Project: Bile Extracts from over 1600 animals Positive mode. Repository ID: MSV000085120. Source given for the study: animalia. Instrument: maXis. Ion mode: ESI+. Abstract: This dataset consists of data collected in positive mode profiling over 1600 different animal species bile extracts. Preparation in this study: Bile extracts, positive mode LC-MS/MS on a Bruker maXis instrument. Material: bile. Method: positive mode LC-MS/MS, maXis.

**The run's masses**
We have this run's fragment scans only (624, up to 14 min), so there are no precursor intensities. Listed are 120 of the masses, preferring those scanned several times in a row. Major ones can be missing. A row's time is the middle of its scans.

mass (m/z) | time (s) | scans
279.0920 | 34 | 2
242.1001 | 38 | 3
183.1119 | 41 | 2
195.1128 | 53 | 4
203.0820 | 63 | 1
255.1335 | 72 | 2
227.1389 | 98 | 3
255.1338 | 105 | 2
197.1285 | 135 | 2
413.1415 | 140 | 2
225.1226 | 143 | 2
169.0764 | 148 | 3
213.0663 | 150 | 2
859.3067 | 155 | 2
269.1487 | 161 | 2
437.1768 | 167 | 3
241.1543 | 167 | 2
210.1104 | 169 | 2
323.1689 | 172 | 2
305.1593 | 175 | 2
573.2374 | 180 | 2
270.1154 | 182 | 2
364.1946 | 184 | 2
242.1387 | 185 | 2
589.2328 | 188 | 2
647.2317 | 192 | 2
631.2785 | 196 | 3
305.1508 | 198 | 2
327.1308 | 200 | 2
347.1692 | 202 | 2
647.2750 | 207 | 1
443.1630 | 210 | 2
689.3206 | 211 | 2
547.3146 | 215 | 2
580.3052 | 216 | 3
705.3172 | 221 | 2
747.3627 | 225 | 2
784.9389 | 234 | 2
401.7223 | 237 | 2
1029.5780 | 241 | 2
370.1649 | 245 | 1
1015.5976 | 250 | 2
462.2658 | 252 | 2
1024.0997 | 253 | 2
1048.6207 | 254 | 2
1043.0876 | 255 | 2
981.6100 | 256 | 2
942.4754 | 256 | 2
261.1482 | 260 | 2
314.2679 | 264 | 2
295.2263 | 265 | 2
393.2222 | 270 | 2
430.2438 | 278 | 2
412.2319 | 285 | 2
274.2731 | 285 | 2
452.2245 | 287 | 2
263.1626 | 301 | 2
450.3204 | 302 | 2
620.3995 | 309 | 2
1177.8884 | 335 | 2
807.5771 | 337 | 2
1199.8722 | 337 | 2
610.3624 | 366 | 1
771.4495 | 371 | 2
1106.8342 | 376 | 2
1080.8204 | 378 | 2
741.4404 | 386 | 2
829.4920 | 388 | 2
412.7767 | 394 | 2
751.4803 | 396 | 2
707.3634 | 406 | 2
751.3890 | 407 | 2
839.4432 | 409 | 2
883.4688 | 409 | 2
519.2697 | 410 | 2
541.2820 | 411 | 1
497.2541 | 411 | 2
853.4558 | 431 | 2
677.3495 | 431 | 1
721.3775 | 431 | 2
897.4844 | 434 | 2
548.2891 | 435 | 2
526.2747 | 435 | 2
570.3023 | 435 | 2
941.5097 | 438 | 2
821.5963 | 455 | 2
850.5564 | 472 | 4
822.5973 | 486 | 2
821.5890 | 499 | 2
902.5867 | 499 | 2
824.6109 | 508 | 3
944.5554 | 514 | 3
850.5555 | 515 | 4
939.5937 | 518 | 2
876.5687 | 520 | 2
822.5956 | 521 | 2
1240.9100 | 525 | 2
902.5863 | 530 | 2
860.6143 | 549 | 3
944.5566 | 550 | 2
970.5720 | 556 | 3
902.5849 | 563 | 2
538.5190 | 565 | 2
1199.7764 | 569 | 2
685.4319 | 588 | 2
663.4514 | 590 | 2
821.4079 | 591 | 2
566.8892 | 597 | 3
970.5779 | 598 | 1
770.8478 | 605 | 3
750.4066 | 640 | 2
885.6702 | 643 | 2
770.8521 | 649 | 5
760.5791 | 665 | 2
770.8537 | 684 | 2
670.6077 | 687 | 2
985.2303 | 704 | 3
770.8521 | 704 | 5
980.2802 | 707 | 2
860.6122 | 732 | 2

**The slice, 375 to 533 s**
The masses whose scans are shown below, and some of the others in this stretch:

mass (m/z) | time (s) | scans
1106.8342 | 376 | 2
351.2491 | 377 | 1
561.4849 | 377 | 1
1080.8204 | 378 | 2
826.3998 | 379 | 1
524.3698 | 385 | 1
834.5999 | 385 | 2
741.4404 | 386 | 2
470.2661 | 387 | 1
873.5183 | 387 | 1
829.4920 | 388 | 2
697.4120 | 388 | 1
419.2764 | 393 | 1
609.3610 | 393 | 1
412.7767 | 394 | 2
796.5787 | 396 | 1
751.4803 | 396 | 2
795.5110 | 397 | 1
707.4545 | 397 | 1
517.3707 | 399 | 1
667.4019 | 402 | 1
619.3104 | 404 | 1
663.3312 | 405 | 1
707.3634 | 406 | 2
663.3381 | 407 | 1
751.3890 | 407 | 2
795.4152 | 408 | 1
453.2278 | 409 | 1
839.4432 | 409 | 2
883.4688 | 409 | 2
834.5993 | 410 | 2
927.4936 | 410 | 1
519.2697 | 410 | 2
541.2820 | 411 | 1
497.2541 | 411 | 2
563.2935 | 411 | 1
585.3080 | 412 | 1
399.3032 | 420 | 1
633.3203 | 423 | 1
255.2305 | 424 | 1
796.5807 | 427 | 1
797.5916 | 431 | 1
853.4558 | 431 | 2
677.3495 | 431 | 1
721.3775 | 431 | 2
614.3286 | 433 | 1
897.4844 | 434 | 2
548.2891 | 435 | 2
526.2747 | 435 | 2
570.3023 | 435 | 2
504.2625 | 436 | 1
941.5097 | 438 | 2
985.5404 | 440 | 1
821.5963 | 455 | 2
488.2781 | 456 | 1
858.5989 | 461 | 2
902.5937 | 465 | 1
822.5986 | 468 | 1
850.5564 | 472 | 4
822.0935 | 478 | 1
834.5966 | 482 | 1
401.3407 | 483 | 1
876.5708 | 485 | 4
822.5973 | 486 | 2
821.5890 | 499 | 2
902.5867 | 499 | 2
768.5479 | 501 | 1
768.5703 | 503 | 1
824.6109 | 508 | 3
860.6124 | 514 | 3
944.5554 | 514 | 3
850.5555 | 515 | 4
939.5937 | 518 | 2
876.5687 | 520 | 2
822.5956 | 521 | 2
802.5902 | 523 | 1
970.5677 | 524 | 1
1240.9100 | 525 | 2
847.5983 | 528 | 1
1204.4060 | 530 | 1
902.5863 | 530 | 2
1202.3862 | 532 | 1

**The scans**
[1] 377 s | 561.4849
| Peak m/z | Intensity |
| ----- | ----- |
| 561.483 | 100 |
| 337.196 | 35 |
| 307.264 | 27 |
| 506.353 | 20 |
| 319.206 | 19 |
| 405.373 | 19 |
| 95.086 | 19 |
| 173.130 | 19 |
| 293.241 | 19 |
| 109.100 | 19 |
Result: Ion formula C36H65O4+; adduct and structure open. This scan alone may not settle the call. Much of the strong signal is not assigned to this ion.

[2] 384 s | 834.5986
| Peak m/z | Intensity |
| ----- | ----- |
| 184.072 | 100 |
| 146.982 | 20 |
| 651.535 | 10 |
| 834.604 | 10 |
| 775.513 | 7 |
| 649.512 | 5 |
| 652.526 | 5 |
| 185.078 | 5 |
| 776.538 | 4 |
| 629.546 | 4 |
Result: Ion C48H85NO8P+, likely [M+H]+ of C48H84NO8P; structure open. Class: Glycerophospholipids.
Peak assignments:
834.604 C48H85NO8P+ precursor
649.512 C36H74O7P+ (loss of C12H11NO)
184.072 C5H15NO4P+

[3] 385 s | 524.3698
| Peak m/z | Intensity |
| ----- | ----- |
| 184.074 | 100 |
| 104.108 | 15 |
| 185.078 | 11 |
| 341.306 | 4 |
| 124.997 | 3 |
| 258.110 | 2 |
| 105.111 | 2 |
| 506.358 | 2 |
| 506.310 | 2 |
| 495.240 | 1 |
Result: LPC 18:0, C26H54NO7P, [M+H]+; lysophosphatidylcholine by its class-specific fragments.
Peak assignments:
184.074 C5H15NO4P+
104.108 C5H14NO+

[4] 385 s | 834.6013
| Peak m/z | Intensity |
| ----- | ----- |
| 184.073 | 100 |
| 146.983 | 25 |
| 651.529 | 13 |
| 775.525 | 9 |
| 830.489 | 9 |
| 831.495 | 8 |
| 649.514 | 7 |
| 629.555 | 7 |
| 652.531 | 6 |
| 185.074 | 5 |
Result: Ion formula probably C48H85NO8P+. Class: Glycerophospholipids. This scan alone may not settle the call.
Peak assignments:
775.525 C45H76O8P+ (loss of C3H9N)
629.555 C41H73O4+
184.073 C5H15NO4P+

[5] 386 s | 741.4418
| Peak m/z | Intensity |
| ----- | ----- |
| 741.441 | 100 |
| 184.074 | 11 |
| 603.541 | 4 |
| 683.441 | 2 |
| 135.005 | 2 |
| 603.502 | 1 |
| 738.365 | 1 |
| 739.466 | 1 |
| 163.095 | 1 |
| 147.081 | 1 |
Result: Ion formula probably C38H66N2O10P+.
Peak assignments:
741.441 C38H66N2O10P+ precursor
683.441 C36H64N2O8P+ (loss of C2H2O2)
184.074 C5H15NO4P+
147.081 C10H11O+

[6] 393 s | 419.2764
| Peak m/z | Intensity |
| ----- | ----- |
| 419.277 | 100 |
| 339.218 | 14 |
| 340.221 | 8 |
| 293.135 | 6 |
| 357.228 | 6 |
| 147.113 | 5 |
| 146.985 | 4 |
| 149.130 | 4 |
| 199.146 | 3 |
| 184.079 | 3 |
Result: Ion formula probably C25H39O5+. This scan alone may not settle the call.

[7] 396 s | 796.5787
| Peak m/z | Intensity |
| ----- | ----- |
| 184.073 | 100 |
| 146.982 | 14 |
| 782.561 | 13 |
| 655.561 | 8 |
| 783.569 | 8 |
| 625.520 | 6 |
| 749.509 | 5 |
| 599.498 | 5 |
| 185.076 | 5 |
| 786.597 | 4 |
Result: Ion formula C45H83NO8P+; adduct and structure open. Class: Glycerophospholipids.
Peak assignments:
184.073 C5H15NO4P+

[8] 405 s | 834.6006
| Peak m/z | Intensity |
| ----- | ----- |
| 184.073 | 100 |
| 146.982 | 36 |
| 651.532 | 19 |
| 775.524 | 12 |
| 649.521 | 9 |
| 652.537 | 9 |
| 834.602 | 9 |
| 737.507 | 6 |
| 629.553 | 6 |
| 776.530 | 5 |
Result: Tentatively the lipid PC 40:6 (C48H84NO8P, [M+H]+). This scan alone may not settle the call.
Peak assignments:
834.602 C48H85NO8P+ precursor
775.524 C45H76O8P+ (loss of C3H9N)
737.507 C42H74O8P+ (loss of C6H11N)
629.553 C41H73O4+
184.073 C5H15NO4P+

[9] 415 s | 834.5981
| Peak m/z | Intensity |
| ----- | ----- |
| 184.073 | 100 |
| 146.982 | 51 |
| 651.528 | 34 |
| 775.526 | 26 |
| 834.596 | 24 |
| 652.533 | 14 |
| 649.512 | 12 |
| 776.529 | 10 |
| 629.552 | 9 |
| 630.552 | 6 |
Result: Tentatively the lipid PC 40:6 (C48H84NO8P, [M+H]+). This scan alone may not settle the call.
Peak assignments:
834.596 C48H85NO8P+ precursor
775.526 C45H76O8P+ (loss of C3H9N)
649.512 C36H74O7P+ (loss of C12H11NO)
629.552 C41H73O4+
184.073 C5H15NO4P+

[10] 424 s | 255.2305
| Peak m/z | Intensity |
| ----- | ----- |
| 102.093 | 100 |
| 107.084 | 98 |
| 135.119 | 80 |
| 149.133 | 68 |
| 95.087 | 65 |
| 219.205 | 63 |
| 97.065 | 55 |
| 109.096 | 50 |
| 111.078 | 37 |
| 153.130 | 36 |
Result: Ion formula C16H31O2+; adduct and structure open. This scan alone may not settle the call. Much of the strong signal is not assigned to this ion.

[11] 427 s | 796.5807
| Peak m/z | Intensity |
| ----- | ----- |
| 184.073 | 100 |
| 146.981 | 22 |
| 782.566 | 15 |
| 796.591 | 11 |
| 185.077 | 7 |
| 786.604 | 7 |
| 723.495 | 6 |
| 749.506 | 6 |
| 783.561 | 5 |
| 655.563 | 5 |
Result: Ion formula C45H83NO8P+; adduct and structure open. Class: Glycerophospholipids.
Peak assignments:
796.591 C45H83NO8P+ precursor
782.566 C44H81NO8P+ (loss of CH2)
723.495 C41H72O8P+ (loss of C4H11N)
655.563 C43H75O4+ (loss of C2H8NO4P)
184.073 C5H15NO4P+

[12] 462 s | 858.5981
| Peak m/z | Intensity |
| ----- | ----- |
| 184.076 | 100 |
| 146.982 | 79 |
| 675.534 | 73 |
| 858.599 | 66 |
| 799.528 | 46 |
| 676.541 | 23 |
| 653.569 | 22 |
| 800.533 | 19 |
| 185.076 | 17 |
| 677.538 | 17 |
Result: Ion formula probably C48H86NNaO8P+.
Peak assignments:
858.599 C48H86NNaO8P+ precursor
799.528 C45H77NaO8P+ (loss of C3H9N)
184.076 C12H10NO+
146.982 C2H5NaO4P+

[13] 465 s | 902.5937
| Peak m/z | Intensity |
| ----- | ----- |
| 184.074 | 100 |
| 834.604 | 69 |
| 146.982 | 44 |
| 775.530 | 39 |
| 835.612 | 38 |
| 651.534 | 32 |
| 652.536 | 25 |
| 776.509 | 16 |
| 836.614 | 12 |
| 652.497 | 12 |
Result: Ion formula probably C49H86NNaO10P+. This ion alone may not settle the call.
Peak assignments:
146.982 C2H5NaO4P+

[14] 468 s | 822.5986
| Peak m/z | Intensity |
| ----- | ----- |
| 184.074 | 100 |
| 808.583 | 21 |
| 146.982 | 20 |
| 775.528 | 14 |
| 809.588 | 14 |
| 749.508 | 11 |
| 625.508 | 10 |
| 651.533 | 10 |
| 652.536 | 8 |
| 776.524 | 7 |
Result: Ion formula probably C47H85NO8P+.
Peak assignments:
808.583 C46H83NO8P+ (loss of CH2)
749.508 C43H74O8P+ (loss of C4H11N)

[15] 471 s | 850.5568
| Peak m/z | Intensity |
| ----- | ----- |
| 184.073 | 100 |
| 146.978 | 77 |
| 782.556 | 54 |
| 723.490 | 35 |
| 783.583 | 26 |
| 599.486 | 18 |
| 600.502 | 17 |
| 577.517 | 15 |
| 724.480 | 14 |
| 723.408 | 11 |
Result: Tentatively the lipid PS 41:6 (C47H80NO10P, [M+H]+).

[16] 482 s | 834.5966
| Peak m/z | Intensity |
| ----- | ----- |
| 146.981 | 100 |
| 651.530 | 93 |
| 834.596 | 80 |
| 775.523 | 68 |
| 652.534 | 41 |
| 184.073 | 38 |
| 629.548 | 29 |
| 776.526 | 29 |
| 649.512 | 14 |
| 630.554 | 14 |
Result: Ion formula probably C46H86NNaO8P+. Class: Glycerophospholipids.
Peak assignments:
834.596 C46H86NNaO8P+ precursor
775.523 C43H77NaO8P+ (loss of C3H9N)
146.981 C2H5NaO4P+

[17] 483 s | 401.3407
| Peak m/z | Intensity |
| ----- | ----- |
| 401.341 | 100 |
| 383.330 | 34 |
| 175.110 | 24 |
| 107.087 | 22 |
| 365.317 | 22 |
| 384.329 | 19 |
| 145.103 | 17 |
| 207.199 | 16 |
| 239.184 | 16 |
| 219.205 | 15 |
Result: Ion formula C27H45O2+; adduct and structure open.

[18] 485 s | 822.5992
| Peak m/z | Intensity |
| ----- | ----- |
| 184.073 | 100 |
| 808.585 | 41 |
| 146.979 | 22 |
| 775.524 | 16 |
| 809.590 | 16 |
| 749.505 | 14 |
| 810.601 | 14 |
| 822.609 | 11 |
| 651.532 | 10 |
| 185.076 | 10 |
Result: Ion C47H85NO8P+, likely [M+H]+ of C47H84NO8P; structure open. Class: Glycerophospholipids.
Peak assignments:
822.609 C47H85NO8P+ precursor
808.585 C46H83NO8P+ (loss of CH2)
749.505 C43H74O8P+ (loss of C4H11N)
184.073 C5H15NO4P+

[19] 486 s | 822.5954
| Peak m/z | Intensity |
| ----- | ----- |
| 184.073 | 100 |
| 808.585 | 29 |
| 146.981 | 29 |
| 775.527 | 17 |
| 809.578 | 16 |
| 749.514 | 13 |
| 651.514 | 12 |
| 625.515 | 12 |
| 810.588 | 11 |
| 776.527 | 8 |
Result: Ion formula probably C47H85NO8P+.
Peak assignments:
808.585 C46H83NO8P+ (loss of CH2)
749.514 C43H74O8P+ (loss of C4H11N)
184.073 C5H15NO4P+

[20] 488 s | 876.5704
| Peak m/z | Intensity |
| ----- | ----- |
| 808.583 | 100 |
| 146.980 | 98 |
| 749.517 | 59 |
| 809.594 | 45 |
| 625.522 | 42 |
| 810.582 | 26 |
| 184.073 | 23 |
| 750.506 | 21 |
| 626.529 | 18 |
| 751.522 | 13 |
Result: Ion formula probably C47H84NNaO10P+. This ion alone may not settle the call.

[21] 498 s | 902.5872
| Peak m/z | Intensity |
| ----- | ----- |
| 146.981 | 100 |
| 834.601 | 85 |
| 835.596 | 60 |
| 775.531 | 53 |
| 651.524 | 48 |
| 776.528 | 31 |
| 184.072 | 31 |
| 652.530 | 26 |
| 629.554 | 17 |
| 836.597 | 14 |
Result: Ion formula probably C49H86NNaO10P+. This ion alone may not settle the call.
Peak assignments:
629.554 C41H73O4+
146.981 C2H5NaO4P+

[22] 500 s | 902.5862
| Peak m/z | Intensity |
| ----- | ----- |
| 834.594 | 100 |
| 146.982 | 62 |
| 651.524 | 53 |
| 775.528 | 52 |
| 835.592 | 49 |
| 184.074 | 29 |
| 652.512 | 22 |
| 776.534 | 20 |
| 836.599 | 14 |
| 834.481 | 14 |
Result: Ion formula probably C49H86NNaO10P+. This ion alone may not settle the call.
Peak assignments:
146.982 C2H5NaO4P+

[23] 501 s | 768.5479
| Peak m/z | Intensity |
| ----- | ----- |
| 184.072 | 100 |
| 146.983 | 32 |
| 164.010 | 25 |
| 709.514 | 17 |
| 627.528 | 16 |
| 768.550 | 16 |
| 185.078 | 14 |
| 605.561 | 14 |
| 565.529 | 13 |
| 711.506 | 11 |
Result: Ion formula probably C43H79NO8P+.
Peak assignments:
768.550 C43H79NO8P+ precursor
709.514 C41H74O7P+ (loss of C2H5NO)
565.529 C40H69O+
184.072 C5H15NO4P+
164.010 C4H7NO4P+
146.983 C4H4O4P+

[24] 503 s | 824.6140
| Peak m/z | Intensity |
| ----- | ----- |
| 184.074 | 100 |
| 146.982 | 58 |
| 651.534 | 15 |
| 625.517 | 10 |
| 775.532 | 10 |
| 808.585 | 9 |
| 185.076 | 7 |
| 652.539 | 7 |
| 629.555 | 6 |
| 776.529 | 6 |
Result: Ion C47H87NO8P+, likely [M+H]+ of C47H86NO8P; structure open. Class: Glycerophospholipids.
Peak assignments:
808.585 C46H83NO8P+ (loss of CH4)
651.534 C36H76O7P+ (loss of C11H11NO)
629.555 C41H73O4+ (loss of C6H14NO4P)
184.074 C5H15NO4P+

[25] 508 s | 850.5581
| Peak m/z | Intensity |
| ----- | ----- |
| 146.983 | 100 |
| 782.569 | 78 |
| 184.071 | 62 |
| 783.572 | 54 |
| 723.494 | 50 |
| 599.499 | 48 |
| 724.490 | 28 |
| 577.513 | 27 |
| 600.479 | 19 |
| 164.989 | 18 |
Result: Ion formula probably C45H82NNaO10P+. This ion alone may not settle the call.

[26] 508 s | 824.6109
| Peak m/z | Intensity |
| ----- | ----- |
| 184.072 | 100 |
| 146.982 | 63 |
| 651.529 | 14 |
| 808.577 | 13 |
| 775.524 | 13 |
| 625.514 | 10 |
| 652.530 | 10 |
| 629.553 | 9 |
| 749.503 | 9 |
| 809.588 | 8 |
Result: Ion formula probably C47H87NO8P+.
Peak assignments:
652.530 C35H75NO7P+ (loss of C12H12O)
651.529 C36H76O7P+ (loss of C11H11NO)
629.553 C41H73O4+ (loss of C6H14NO4P)
184.072 C5H15NO4P+

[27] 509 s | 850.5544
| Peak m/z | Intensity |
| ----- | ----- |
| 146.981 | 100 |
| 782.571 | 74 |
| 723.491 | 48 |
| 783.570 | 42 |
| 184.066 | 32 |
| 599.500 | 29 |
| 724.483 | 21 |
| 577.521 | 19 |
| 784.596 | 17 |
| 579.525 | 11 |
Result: Ion formula probably C45H82NNaO10P+. This ion alone may not settle the call.
Peak assignments:
146.981 C2H5NaO4P+

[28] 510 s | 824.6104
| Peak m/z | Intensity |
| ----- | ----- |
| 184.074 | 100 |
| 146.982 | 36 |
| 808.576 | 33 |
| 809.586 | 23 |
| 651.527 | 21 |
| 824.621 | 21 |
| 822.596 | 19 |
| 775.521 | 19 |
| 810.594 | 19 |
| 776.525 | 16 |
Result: Ion C47H87NO8P+, likely [M+H]+ of C47H86NO8P; structure open. Class: Glycerophospholipids.
Peak assignments:
824.621 C47H87NO8P+ precursor
810.594 C46H85NO8P+ (loss of CH2)
651.527 C36H76O7P+ (loss of C11H11NO)
184.074 C5H15NO4P+

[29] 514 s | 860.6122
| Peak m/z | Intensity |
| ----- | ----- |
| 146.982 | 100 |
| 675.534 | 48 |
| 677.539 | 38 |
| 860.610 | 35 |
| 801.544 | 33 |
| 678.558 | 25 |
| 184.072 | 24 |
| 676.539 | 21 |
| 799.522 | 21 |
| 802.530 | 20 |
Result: Ion formula probably C50H87NO8P+. Class: Glycerophospholipids.
Peak assignments:
860.610 C50H87NO8P+ precursor
801.544 C47H78O8P+ (loss of C3H9N)

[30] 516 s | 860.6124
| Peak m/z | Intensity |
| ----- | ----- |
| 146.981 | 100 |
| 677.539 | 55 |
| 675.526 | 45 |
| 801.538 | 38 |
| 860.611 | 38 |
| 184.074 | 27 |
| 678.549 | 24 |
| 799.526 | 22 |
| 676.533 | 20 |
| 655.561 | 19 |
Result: Ion formula probably C50H87NO8P+. Class: Glycerophospholipids.
Peak assignments:
860.611 C50H87NO8P+ precursor
801.538 C47H78O8P+ (loss of C3H9N)
675.526 C38H76O7P+ (loss of C12H11NO)
184.074 C5H15NO4P+

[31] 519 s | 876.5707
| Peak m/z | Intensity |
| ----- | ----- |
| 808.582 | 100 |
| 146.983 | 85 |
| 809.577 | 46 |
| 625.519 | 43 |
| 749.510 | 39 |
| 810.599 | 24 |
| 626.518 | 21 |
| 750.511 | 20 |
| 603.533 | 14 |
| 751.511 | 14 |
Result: Ion formula probably C47H84NNaO10P+. This ion alone may not settle the call.

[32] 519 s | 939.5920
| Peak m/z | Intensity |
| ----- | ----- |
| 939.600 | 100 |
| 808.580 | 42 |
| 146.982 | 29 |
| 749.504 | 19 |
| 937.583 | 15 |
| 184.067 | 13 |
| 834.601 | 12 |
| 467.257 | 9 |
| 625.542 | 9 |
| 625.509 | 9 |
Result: Ion formula probably C51H88O13P+. This scan alone may not settle the call.

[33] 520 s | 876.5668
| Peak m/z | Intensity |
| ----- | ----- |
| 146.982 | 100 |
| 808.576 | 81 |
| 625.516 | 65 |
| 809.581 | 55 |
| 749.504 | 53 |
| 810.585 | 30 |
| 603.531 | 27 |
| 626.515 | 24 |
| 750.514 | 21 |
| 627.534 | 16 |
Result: Ion formula probably C47H84NNaO10P+. This ion alone may not settle the call.

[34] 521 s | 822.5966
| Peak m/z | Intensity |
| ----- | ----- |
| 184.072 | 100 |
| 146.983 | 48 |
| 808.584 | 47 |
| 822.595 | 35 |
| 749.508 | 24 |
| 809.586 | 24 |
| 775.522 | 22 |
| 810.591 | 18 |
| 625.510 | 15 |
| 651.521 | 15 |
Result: Ion formula probably C47H85NO8P+.
Peak assignments:
822.595 C47H85NO8P+ precursor
808.584 C46H83NO8P+ (loss of CH2)
749.508 C43H74O8P+ (loss of C4H11N)
184.072 C5H15NO4P+
146.983 C4H4O4P+

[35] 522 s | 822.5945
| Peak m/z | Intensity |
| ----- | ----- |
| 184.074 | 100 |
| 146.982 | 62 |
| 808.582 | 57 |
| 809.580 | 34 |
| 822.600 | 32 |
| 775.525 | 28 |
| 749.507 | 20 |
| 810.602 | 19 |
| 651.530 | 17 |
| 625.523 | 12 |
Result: Ion formula probably C47H85NO8P+.
Peak assignments:
822.600 C47H85NO8P+ precursor
808.582 C46H83NO8P+ (loss of CH2)
749.507 C43H74O8P+ (loss of C4H11N)
625.523 C41H69O4+ (loss of C6H16NO4P)
184.074 C5H15NO4P+

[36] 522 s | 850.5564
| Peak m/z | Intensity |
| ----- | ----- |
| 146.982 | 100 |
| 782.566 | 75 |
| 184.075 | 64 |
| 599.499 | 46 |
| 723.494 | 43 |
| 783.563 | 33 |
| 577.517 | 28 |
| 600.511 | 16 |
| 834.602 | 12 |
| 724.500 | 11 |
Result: Ion formula probably C45H82NNaO10P+. This ion alone may not settle the call.
Peak assignments:
146.982 C2H5NaO4P+

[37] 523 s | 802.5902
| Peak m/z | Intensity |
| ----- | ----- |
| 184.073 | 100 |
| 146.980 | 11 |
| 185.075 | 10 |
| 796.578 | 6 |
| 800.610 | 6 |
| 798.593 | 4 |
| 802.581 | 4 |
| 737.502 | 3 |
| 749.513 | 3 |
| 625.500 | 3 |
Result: Probably PC 36:2;O, C44H84NO9P, as [M+H]+. This scan alone may not settle the call.
Peak assignments:
184.073 C5H15NO4P+

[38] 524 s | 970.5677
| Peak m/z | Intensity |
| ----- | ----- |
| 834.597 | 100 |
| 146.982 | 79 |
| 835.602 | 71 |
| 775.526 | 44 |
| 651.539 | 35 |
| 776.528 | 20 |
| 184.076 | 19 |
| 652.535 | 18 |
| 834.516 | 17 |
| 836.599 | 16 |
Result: Ion formula probably C48H86NNaO15P+. This ion alone may not settle the call.
Peak assignments:
184.076 C12H10NO+
146.982 C2H5NaO4P+

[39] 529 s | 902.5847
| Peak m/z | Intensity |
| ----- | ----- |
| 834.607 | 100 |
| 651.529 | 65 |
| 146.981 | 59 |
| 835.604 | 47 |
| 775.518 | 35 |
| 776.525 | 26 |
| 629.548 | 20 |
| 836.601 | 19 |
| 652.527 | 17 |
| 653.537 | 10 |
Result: Ion formula probably C49H86NNaO10P+. This ion alone may not settle the call.
Peak assignments:
146.981 C2H5NaO4P+

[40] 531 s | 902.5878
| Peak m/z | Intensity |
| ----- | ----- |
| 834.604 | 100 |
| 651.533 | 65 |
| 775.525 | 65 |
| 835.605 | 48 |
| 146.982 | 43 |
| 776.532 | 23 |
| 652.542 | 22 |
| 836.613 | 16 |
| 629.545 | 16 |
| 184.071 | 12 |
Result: Ion formula probably C49H86NNaO10P+. This ion alone may not settle the call.
Peak assignments:
146.982 C2H5NaO4P+

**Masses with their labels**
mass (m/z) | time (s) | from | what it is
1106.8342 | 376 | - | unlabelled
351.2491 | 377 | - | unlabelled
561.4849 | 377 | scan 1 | probably C36H65O4+ (the spectrum may be mixed)
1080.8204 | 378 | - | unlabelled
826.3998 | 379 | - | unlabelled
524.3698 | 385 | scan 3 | LPC 18:0, C26H54NO7P [M+H]+
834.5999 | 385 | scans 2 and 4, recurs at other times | probably C48H84NO8P [M+H]+ (perhaps background, or a peak's tail)
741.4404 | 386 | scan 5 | tentatively C38H66N2O10P+
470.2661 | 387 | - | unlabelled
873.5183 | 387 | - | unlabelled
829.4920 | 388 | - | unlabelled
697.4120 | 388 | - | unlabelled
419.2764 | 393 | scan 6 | tentatively C25H39O5+
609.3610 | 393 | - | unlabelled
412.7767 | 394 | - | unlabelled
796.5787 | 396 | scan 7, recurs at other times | C45H83NO8P+ (perhaps background, or a peak's tail)
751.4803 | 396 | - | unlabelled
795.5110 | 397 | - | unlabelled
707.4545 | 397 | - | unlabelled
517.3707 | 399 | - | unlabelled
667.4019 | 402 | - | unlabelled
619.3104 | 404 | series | probably a PEG-type polymer or detergent, one of a series 44.026 Da apart in neutral mass
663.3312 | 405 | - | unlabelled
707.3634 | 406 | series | probably a PEG-type polymer or detergent, one of a series 44.026 Da apart in neutral mass
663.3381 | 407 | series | probably a PEG-type polymer or detergent, one of a series 44.026 Da apart in neutral mass
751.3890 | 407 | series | probably a PEG-type polymer or detergent, one of a series 44.026 Da apart in neutral mass
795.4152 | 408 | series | probably a PEG-type polymer or detergent, one of a series 44.026 Da apart in neutral mass
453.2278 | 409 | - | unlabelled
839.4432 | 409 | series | probably a PEG-type polymer or detergent, one of a series 44.026 Da apart in neutral mass
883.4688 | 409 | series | probably a PEG-type polymer or detergent, one of a series 44.026 Da apart in neutral mass
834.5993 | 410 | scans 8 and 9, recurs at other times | tentatively PC 40:6, C48H84NO8P [M+H]+ (perhaps background, or a peak's tail)
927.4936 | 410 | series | probably a PEG-type polymer or detergent, one of a series 44.026 Da apart in neutral mass
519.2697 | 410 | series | probably a PEG-type polymer or detergent, one of a series 44.026 Da apart in neutral mass
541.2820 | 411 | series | probably a PEG-type polymer or detergent, one of a series 44.026 Da apart in neutral mass
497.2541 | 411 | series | probably a PEG-type polymer or detergent, one of a series 44.026 Da apart in neutral mass
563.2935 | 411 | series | probably a PEG-type polymer or detergent, one of a series 44.026 Da apart in neutral mass
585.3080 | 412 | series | probably a PEG-type polymer or detergent, one of a series 44.026 Da apart in neutral mass
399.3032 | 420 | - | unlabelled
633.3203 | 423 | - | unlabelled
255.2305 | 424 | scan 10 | probably C16H31O2+ (the spectrum may be mixed)
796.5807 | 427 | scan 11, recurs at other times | C45H83NO8P+ (perhaps background, or a peak's tail)
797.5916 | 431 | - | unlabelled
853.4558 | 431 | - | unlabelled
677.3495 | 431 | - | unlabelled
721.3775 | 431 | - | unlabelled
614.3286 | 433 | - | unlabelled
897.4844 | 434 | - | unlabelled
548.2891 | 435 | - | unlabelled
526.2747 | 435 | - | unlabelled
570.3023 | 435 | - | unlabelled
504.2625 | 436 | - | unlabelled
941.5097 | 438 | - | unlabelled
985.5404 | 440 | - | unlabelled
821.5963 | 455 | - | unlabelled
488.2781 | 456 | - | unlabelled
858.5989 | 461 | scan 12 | tentatively C48H86NNaO8P+
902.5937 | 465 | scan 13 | tentatively C49H86NNaO10P+
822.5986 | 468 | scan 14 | tentatively C47H85NO8P+
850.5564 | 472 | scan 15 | tentatively PS 41:6, C47H80NO10P [M+H]+
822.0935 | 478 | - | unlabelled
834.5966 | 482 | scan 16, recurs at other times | tentatively C46H86NNaO8P+ (perhaps background, or a peak's tail)
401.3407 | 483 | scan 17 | probably C27H45O2+
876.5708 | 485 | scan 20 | tentatively C47H84NNaO10P+
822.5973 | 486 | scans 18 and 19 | probably C47H84NO8P [M+H]+
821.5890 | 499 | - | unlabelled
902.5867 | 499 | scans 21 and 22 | tentatively C49H86NNaO10P+
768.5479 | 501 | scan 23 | tentatively C43H79NO8P+
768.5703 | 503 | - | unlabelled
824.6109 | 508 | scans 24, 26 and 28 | probably C47H86NO8P [M+H]+
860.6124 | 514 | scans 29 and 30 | tentatively C50H87NO8P+
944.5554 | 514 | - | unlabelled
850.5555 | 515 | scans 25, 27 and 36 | tentatively C45H82NNaO10P+
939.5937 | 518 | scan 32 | tentatively C51H88O13P+
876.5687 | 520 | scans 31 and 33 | tentatively C47H84NNaO10P+
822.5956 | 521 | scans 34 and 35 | tentatively C47H85NO8P+
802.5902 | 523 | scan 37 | likely PC 36:2;O, C44H84NO9P [M+H]+
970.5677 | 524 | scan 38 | tentatively C48H86NNaO15P+
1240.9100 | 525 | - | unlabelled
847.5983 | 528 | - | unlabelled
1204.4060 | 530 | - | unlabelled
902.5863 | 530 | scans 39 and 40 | tentatively C49H86NNaO10P+
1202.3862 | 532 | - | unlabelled